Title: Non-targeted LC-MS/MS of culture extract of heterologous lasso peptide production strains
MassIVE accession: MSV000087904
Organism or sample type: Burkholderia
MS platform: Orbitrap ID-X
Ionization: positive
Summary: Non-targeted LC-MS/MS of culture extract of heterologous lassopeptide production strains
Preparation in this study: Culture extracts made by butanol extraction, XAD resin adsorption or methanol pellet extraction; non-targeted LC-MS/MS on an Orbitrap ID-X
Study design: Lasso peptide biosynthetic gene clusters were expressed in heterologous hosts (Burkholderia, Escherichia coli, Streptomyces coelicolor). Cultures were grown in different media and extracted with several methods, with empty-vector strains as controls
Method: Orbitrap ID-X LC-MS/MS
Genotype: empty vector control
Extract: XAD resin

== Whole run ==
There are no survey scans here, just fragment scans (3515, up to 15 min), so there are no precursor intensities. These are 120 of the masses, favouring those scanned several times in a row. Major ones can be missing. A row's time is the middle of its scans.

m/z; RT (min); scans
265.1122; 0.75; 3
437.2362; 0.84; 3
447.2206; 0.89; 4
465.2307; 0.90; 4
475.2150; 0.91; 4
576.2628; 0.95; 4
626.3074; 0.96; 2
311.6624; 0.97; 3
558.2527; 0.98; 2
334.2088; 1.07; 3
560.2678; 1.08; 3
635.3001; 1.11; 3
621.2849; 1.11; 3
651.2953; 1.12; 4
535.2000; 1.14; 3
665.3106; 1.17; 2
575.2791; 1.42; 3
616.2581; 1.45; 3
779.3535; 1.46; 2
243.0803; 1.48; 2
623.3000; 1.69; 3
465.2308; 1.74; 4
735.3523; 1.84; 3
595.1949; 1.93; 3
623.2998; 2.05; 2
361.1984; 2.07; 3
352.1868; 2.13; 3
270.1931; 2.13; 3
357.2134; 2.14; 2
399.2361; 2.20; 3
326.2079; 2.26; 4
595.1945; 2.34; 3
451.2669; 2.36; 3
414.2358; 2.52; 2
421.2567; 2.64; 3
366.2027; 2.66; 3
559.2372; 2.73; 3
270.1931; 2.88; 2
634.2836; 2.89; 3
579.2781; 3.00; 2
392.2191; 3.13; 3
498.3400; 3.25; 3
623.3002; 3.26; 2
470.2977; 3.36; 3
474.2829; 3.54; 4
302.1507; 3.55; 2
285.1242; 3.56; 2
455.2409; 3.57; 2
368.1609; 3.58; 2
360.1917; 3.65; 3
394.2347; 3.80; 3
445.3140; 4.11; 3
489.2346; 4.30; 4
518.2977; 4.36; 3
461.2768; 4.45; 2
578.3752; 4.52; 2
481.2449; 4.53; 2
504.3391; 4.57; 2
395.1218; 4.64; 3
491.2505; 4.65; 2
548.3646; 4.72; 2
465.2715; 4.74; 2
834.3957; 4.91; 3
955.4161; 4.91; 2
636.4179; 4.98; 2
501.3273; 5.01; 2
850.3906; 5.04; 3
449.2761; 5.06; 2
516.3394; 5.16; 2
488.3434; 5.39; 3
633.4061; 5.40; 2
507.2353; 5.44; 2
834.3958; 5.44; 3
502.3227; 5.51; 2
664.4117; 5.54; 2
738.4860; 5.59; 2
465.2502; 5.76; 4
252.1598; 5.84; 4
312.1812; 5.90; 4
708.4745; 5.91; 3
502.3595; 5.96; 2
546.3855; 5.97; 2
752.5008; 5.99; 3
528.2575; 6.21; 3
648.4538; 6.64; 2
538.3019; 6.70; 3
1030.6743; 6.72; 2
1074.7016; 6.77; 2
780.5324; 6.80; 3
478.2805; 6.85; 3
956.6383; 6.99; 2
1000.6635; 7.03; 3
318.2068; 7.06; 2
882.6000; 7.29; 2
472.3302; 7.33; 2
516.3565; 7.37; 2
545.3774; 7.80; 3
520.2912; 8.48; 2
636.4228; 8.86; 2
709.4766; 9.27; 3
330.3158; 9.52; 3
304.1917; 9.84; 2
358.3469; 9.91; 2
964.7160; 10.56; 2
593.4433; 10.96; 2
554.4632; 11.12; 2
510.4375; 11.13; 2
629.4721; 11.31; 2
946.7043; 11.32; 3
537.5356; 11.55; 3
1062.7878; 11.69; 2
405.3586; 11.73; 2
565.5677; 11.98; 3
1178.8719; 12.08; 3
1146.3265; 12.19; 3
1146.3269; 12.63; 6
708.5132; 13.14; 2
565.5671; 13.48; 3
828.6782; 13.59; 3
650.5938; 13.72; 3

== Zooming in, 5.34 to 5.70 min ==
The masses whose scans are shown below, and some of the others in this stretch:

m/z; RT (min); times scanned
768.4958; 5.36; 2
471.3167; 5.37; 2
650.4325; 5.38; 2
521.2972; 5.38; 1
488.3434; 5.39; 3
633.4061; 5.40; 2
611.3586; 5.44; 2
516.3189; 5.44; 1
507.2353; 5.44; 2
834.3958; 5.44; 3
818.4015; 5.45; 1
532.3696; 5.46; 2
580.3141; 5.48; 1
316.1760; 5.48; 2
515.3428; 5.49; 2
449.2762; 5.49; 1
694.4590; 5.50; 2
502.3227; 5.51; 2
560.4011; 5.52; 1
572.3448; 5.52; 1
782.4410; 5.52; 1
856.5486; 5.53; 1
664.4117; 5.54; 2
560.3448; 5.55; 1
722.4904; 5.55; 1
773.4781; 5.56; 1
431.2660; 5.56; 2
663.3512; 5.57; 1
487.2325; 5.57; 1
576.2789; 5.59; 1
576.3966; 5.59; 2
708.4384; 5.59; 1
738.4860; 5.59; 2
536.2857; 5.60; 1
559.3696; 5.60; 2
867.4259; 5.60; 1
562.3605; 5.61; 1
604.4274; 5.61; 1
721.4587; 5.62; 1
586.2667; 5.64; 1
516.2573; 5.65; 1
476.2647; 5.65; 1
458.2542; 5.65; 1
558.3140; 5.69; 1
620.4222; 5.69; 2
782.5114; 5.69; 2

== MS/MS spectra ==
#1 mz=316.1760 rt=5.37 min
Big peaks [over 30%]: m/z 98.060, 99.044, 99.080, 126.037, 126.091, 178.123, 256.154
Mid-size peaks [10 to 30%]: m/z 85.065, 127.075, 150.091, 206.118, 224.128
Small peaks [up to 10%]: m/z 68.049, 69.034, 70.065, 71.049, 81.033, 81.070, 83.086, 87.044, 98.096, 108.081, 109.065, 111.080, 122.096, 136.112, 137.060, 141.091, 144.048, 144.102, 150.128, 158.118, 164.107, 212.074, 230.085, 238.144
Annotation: C15H26NO6+; most likely C15H25NO6 as [M+H]+. No structure assigned. (p = 0.77).
Assigned peaks:
256.154 C13H22NO4+ loss of C2H4O2
238.144 C13H20NO3+ loss of C2H6O3
224.128 C12H18NO3+ loss of C3H8O3
206.118 C12H16NO2+
178.123 C11H16NO+
158.118 C8H16NO2+
150.128 C10H16N+
150.091 C9H12NO+
144.102 C7H14NO2+
141.091 C8H13O2+
127.075 C7H11O2+
126.091 C7H12NO+
111.080 C7H11O+
109.065 C7H9O+
108.081 C7H10N+
99.080 C6H11O+
99.044 C5H7O2+
98.096 C6H12N+
98.060 C5H8NO+
87.044 C4H7O2+
85.065 C5H9O+
81.070 C6H9+
81.033 C5H5O+
71.049 C4H7O+
70.065 C4H8N+
69.034 C4H5O+

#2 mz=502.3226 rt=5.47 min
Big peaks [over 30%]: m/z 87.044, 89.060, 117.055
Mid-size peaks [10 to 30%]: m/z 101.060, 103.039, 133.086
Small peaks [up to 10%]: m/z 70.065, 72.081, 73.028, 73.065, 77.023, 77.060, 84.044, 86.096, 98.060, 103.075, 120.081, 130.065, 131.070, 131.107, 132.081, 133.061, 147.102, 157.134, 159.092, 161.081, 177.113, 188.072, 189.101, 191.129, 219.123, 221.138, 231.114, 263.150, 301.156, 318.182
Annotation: C22H48NO11+; most likely C22H44O11 as [M+NH4]+. No structure assigned. (p = 1.00).
Assigned peaks:
161.081 C7H13O4+
147.102 C7H15O3+
131.070 C6H11O3+
117.055 C5H9O3+
103.075 C5H11O2+
103.039 C4H7O3+
101.060 C5H9O2+
89.060 C4H9O2+
87.044 C4H7O2+

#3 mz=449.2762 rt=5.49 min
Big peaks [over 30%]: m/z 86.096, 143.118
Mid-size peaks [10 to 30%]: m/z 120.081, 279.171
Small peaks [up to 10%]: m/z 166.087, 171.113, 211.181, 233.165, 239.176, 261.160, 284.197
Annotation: [M+H]+ of C23H36N4O5; a weak lead is CC(C)CC(N)C(=O)NC(CC(C)C)C(=O)NCC(=O)NC(Cc1ccccc1)C(=O)O or something close to it. (p = 0.52).
Assigned peaks:
284.197 C14H26N3O3+
279.171 C15H23N2O3+
171.113 C8H15N2O2+
166.087 C9H12NO2+
143.118 C7H15N2O+
120.081 C8H10N+
86.096 C5H12N+

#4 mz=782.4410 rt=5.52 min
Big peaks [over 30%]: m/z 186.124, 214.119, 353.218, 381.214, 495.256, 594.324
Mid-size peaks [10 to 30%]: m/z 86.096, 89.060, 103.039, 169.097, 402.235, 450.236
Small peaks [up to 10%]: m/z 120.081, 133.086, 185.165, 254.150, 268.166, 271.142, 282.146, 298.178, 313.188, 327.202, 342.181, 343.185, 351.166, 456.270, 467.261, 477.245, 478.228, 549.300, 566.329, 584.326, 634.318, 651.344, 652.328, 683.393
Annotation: Low-mass fragments fit 169.097 C8H13N2O2+, 103.039 C4H7O3+, 89.060 C4H9O2+, 86.096 C5H12N+. Often a marker: 86.096 (leucine or isoleucine immonium); isomers are possible.

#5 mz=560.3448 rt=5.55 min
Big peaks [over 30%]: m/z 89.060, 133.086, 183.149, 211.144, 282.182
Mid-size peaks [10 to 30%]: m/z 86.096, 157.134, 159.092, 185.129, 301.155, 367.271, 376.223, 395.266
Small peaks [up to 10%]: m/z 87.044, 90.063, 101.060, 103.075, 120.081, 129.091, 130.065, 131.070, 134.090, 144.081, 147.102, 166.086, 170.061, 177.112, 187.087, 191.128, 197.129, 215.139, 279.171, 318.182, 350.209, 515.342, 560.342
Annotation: Tentative composition C29H46N5O6+. (p = 0.85).
Chance of each structure for C29H45N5O6 [M+H]+:
0.07 C=CCN(CC(=O)NC(C(=O)NC(C(=O)OC)C(C)C)C(C)CC)C(=O)C(Cc1ccccc1)NC(=O)C(C)N
0.05 CCC(C)C(N)C(=O)N1CCCC1C(=O)NC(CC(C)C)C(=O)NC(C)C(=O)NC(Cc1ccccc1)C(=O)O (in silico)
0.88 none of these
Assigned peaks:
560.342 precursor
395.266 C20H35N4O4+
376.223 C20H30N3O4+
367.271 C19H35N4O3+
318.182 C17H24N3O3+
301.155 C17H21N2O3+
282.182 C14H24N3O3+
279.171 C15H23N2O3+
215.139 C10H19N2O3+
211.144 C11H19N2O2+
185.129 C9H17N2O2+
183.149 C10H19N2O+
166.086 C9H12NO2+
159.092 C10H11N2+
157.134 C8H17N2O+
147.102 C7H15O3+
103.075 C5H11O2+
101.060 C5H9O2+
87.044 C4H7O2+
86.096 C5H12N+

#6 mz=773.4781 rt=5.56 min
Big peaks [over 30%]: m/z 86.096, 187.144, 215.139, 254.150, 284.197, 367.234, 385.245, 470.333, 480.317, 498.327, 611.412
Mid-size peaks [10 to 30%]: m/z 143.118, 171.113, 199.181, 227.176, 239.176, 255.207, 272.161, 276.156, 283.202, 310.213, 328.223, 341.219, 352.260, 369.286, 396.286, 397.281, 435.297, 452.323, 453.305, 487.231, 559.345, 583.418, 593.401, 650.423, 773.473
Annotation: Low-mass fragments fit 171.113 C8H15N2O2+, 143.118 C7H15N2O+, 86.096 C5H12N+. Often a marker: 86.096 (leucine or isoleucine immonium); isomers are possible.

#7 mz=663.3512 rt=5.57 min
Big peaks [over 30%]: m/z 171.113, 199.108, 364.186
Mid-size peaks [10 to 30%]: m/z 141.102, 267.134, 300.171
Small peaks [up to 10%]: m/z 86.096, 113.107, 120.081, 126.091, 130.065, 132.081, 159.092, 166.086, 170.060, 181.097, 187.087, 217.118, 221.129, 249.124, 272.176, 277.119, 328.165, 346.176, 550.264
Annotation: Tentative composition C35H47N6O7+. (p = 0.51).
Assigned peaks:
364.186 C18H26N3O5+
346.176 C18H24N3O4+
300.171 C17H22N3O2+
272.176 C16H22N3O+
267.134 C13H19N2O4+
199.108 C9H15N2O3+
171.113 C8H15N2O2+
166.086 C9H12NO2+
159.092 C10H11N2+
141.102 C7H13N2O+
86.096 C5H12N+

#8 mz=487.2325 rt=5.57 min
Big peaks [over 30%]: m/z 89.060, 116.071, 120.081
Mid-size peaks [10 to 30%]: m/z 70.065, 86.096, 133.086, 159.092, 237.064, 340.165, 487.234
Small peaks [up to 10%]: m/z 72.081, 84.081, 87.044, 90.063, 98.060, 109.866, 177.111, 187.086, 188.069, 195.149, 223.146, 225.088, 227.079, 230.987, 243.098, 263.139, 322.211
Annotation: Elutes with scan 3, and the two masses fit one molecule, C23H36N4O5, as [M+H]+ there and [M+K]+ here. From this scan alone: C26H32N4NaO4+; most likely C26H32N4O4 as [M+Na]+. No structure assigned. Another ion of the same compound would help confirm this. (p = 0.93).
Assigned peaks:
487.234 precursor
263.139 C14H19N2O3+
237.064 C12H10N2NaO2+
227.079 C11H12N2NaO2+
188.069 C9H11NNaO2+
159.092 C10H11N2+
120.081 C8H10N+
116.071 C5H10NO2+
87.044 C4H7O2+
86.096 C5H12N+
72.081 C4H10N+
70.065 C4H8N+

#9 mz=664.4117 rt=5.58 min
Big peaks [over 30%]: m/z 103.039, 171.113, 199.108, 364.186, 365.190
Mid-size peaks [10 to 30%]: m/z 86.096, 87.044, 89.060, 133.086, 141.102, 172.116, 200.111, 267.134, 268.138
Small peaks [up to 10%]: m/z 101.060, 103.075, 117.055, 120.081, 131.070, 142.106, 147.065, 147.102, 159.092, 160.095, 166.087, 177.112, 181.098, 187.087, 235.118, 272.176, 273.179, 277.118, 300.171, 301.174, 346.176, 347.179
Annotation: C29H62NO15+; most likely C29H58O15 as [M+NH4]+. No structure assigned. (p = 0.92). Class: Carboxylic acids and derivatives. This scan alone may not settle the call.
Assigned peaks:
365.190 C27H25O+
347.179 C27H23+
235.118 C10H19O6+
166.087 C9H12NO2+
147.065 C6H11O4+
131.070 C6H11O3+
103.039 C4H7O3+
101.060 C5H9O2+
89.060 C4H9O2+
87.044 C4H7O2+

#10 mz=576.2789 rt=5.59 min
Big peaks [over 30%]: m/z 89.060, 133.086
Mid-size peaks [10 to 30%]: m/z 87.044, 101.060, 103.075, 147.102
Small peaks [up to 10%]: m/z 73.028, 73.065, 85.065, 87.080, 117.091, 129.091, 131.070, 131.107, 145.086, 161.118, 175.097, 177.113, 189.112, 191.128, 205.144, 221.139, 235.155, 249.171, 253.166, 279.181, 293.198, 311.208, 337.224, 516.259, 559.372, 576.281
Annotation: C28H43NNaO10+; most likely C28H43NO10 as [M+Na]+. No structure assigned. This scan alone may not settle the call. (p = 0.86).
Assigned peaks:
576.281 precursor
191.128 C9H19O4+
177.113 C8H17O4+
147.102 C7H15O3+
103.075 C5H11O2+
101.060 C5H9O2+
89.060 C4H9O2+
87.044 C4H7O2+

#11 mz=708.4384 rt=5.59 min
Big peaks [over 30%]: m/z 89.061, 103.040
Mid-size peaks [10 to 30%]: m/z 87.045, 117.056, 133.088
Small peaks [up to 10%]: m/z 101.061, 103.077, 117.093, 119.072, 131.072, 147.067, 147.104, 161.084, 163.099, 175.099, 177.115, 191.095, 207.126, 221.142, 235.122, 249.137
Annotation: Ion formula C31H66NO16+; adduct and structure open.

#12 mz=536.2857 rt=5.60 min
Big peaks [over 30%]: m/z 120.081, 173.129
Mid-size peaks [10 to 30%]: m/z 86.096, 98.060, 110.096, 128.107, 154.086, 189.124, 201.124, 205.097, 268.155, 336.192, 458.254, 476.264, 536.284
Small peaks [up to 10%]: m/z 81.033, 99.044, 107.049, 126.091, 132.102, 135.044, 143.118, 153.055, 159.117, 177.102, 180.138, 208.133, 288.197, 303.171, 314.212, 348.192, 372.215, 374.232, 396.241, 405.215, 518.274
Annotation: C28H42NO9+; most likely C28H41NO9 as [M+H]+. No structure assigned. This scan alone may not settle the call. (p = 0.73).
Chance of each structure for C28H41NO9 [M+H]+:
0.30 Thailanstatin A, CC(=O)OC(C)C=CC(=O)NC1CC(C)C(CC=C(C)C=CC2OC(CC(=O)O)CC3(CO3)C2O)OC1C
0.70 none of these
Assigned peaks:
536.284 precursor
518.274 C28H40NO8+ loss of H2O
476.264 C26H38NO7+ loss of C2H4O2
458.254 C26H36NO6+ loss of C2H6O3
336.192 C19H28O5+•
268.155 C14H22NO4+
208.133 C12H18NO2+
180.138 C11H18NO+
154.086 C8H12NO2+
132.102 C6H14NO2+
128.107 C7H14NO+
126.091 C7H12NO+
120.081 C8H10N+
110.096 C7H12N+
99.044 C5H7O2+
98.060 C5H8NO+
86.096 C5H12N+

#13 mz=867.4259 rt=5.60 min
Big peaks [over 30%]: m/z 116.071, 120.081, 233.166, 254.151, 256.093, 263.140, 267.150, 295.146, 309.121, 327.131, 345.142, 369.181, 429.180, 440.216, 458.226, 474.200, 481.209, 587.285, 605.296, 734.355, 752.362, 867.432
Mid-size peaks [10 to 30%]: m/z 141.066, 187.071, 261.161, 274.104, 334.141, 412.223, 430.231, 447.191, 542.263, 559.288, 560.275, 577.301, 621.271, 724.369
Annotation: Low-mass fragments fit 141.066 C6H9N2O2+, 120.081 C8H10N+, 116.071 C5H10NO2+. Often a marker: 120.081 (phenylalanine immonium); isomers are possible.

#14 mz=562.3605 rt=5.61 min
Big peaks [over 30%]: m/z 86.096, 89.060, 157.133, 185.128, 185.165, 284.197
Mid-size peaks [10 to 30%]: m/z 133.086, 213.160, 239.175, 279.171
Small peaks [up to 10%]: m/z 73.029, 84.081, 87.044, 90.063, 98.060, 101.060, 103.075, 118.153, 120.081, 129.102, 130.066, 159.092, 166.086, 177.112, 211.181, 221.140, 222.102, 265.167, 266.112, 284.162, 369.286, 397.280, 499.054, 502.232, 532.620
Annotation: C29H48N5O6+; most likely C29H47N5O6 as [M+H]+. No structure assigned. (p = 0.99).
Assigned peaks:
397.280 C20H37N4O4+
369.286 C19H37N4O3+
284.197 C14H26N3O3+
279.171 C15H23N2O3+
239.175 C13H23N2O2+
213.160 C11H21N2O2+
185.165 C10H21N2O+
185.128 C9H17N2O2+
166.086 C9H12NO2+
157.133 C8H17N2O+
120.081 C8H10N+
101.060 C5H9O2+
87.044 C4H7O2+
86.096 C5H12N+

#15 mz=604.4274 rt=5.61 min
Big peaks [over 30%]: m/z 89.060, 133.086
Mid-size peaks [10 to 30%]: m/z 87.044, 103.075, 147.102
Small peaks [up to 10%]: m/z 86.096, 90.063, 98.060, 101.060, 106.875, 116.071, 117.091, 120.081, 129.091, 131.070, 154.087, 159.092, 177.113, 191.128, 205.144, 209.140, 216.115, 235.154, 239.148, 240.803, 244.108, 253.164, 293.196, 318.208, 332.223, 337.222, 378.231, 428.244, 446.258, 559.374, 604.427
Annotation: C28H62NO12+; most likely C28H58O12 as [M+NH4]+. No structure assigned. (p = 0.86). Class: Organooxygen compounds.
Assigned peaks:
604.427 precursor
191.128 C9H19O4+
177.113 C8H17O4+
147.102 C7H15O3+
103.075 C5H11O2+
101.060 C5H9O2+
89.060 C4H9O2+
87.044 C4H7O2+

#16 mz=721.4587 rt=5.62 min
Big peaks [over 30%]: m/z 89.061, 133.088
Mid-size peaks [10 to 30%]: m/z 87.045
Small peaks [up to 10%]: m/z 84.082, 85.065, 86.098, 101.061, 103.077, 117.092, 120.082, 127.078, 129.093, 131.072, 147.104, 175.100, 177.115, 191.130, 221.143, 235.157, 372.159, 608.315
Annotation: Tentative composition C33H69O16+. Another ion of the same compound would help confirm this.

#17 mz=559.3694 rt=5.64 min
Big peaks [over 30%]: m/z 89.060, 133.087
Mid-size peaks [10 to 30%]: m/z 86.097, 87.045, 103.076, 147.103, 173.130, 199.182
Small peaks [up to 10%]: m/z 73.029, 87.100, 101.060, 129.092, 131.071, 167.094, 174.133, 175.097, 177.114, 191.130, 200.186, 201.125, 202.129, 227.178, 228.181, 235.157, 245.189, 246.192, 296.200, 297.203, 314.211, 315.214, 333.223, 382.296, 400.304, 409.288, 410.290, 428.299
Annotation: Low-mass fragments fit 103.076 C5H11O2+, 101.060 C5H9O2+, 89.060 C4H9O2+, 87.045 C4H7O2+, 86.097 C5H12N+. Often a marker: 89.060 (polyethylene glycol unit), 86.097 (leucine or isoleucine immonium); isomers are possible.

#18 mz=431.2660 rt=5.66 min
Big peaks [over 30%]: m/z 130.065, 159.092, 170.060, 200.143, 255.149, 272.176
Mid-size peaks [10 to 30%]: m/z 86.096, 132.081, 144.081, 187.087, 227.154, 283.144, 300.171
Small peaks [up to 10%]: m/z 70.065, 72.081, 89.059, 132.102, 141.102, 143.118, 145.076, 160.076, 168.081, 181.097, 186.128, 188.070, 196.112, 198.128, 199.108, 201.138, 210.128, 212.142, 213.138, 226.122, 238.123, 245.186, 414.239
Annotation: [M+H]+ of C23H34N4O4; a weak lead is CCC(C)C(NC(=O)C(N)Cc1c[nH]c2ccccc12)C(=O)NC(CC(C)C)C(=O)O or something close to it. (p = 0.53).
Chance of each structure for C23H34N4O4 [M+H]+:
0.13 CCC(C)C(NC(=O)C(N)Cc1c[nH]c2ccccc12)C(=O)NC(CC(C)C)C(=O)O
0.11 CCC(C)C(NC(=O)C(CC(C)C)NC(=O)C(N)Cc1c[nH]c2ccccc12)C(=O)O
0.09 CCC(C)C(NC(=O)C(NC(=O)C(N)Cc1c[nH]c2ccccc12)C(C)CC)C(=O)O
0.09 CC(C)CC(NC(=O)C(CC(C)C)NC(=O)C(N)Cc1c[nH]c2ccccc12)C(=O)O
0.58 none of these
Assigned peaks:
300.171 C17H22N3O2+
283.144 C17H19N2O2+
272.176 C16H22N3O+
255.149 C16H19N2O+
245.186 C12H25N2O3+
227.154 C15H19N2+
210.128 C15H16N+
200.143 C14H18N+
198.128 C14H16N+
187.087 C11H11N2O+
170.060 C11H8NO+
168.081 C12H10N+
159.092 C10H11N2+
144.081 C10H10N+
132.081 C9H10N+
130.065 C9H8N+
86.096 C5H12N+

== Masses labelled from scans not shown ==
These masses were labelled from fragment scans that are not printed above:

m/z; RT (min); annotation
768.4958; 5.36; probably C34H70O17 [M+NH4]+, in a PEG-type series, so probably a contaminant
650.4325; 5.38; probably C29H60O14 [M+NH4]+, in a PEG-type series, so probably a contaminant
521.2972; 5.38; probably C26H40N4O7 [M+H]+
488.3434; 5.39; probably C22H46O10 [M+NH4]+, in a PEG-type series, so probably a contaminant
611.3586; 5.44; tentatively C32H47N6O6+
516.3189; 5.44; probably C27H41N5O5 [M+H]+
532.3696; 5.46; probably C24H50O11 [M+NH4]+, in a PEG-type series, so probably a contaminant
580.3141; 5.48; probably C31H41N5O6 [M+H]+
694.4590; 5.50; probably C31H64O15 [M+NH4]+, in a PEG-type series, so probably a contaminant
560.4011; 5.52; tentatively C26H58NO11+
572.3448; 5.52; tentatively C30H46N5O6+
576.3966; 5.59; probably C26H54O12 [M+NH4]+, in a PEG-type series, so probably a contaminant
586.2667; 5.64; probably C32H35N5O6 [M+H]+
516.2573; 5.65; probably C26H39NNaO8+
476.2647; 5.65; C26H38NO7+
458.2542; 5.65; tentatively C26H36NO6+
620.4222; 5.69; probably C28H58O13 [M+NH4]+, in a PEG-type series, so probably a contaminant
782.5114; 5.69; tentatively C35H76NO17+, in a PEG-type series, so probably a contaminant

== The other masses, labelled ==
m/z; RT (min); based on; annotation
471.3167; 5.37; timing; probably [M+H]+ of the molecule that gives 488.3434 (C22H46O10), in a PEG-type series, so probably a contaminant
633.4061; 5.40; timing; probably [M+H]+ of the molecule that gives 650.4325 (C29H60O14), in a PEG-type series, so probably a contaminant
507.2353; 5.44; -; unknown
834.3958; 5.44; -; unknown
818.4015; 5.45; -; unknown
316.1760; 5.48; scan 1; probably C15H25NO6 [M+H]+
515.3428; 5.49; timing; probably [M+H]+ of the molecule that gives 532.3696 (C24H50O11), in a PEG-type series, so probably a contaminant
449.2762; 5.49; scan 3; tentatively CC(C)CC(N)C(=O)NC(CC(C)C)C(=O)NCC(=O)NC(Cc1ccccc1)C(=O)O or an isomer, C23H36N4O5 [M+H]+
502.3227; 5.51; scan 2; probably C22H44O11 [M+NH4]+
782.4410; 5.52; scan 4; unknown
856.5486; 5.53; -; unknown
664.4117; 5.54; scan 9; probably C29H58O15 [M+NH4]+
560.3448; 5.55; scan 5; tentatively C29H46N5O6+
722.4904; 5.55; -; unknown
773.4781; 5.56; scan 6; unknown
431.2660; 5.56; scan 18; tentatively CCC(C)C(NC(=O)C(N)Cc1c[nH]c2ccccc12)C(=O)NC(CC(C)C)C(=O)O or an isomer, C23H34N4O4 [M+H]+
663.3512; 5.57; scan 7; tentatively C35H47N6O7+
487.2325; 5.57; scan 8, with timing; probably C26H32N4O4 [M+Na]+, though it may just be [M+K]+ of the molecule that gives 449.2762 (C23H36N4O5)
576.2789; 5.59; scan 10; probably C28H43NO10 [M+Na]+
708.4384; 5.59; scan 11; probably C31H66NO16+
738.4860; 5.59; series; likely an ethoxylated polymer, one of a series 44.026 Da apart in neutral mass
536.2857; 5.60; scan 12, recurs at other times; probably C28H41NO9 [M+H]+ (perhaps background, or a peak's tail)
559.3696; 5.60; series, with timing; probably [M+H]+ of the molecule that gives 576.3966 (C26H54O12), in a PEG-type series, so probably a contaminant
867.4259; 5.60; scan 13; unknown
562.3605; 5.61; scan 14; probably C29H47N5O6 [M+H]+
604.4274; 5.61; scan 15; probably C28H58O12 [M+NH4]+
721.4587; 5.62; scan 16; tentatively C33H69O16+
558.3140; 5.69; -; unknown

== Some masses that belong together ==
- At 5.38 min, 2 masses probably come from one molecule, C29H60O14, in a PEG-type series, so probably a contaminant: 650.4325 [M+NH4]+ and 633.4061 [M+H]+.
- At 5.39 min, 2 masses probably come from one molecule, C22H46O10, in a PEG-type series, so probably a contaminant: 488.3434 [M+NH4]+ and 471.3167 [M+H]+.
- At 5.46 min, 2 masses probably come from one molecule, C24H50O11, in a PEG-type series, so probably a contaminant: 532.3696 [M+NH4]+ and 515.3428 [M+H]+.
- At 5.59 min, 2 masses probably come from one molecule, C26H54O12, in a PEG-type series, so probably a contaminant: 576.3966 [M+NH4]+ and 559.3696 [M+H]+.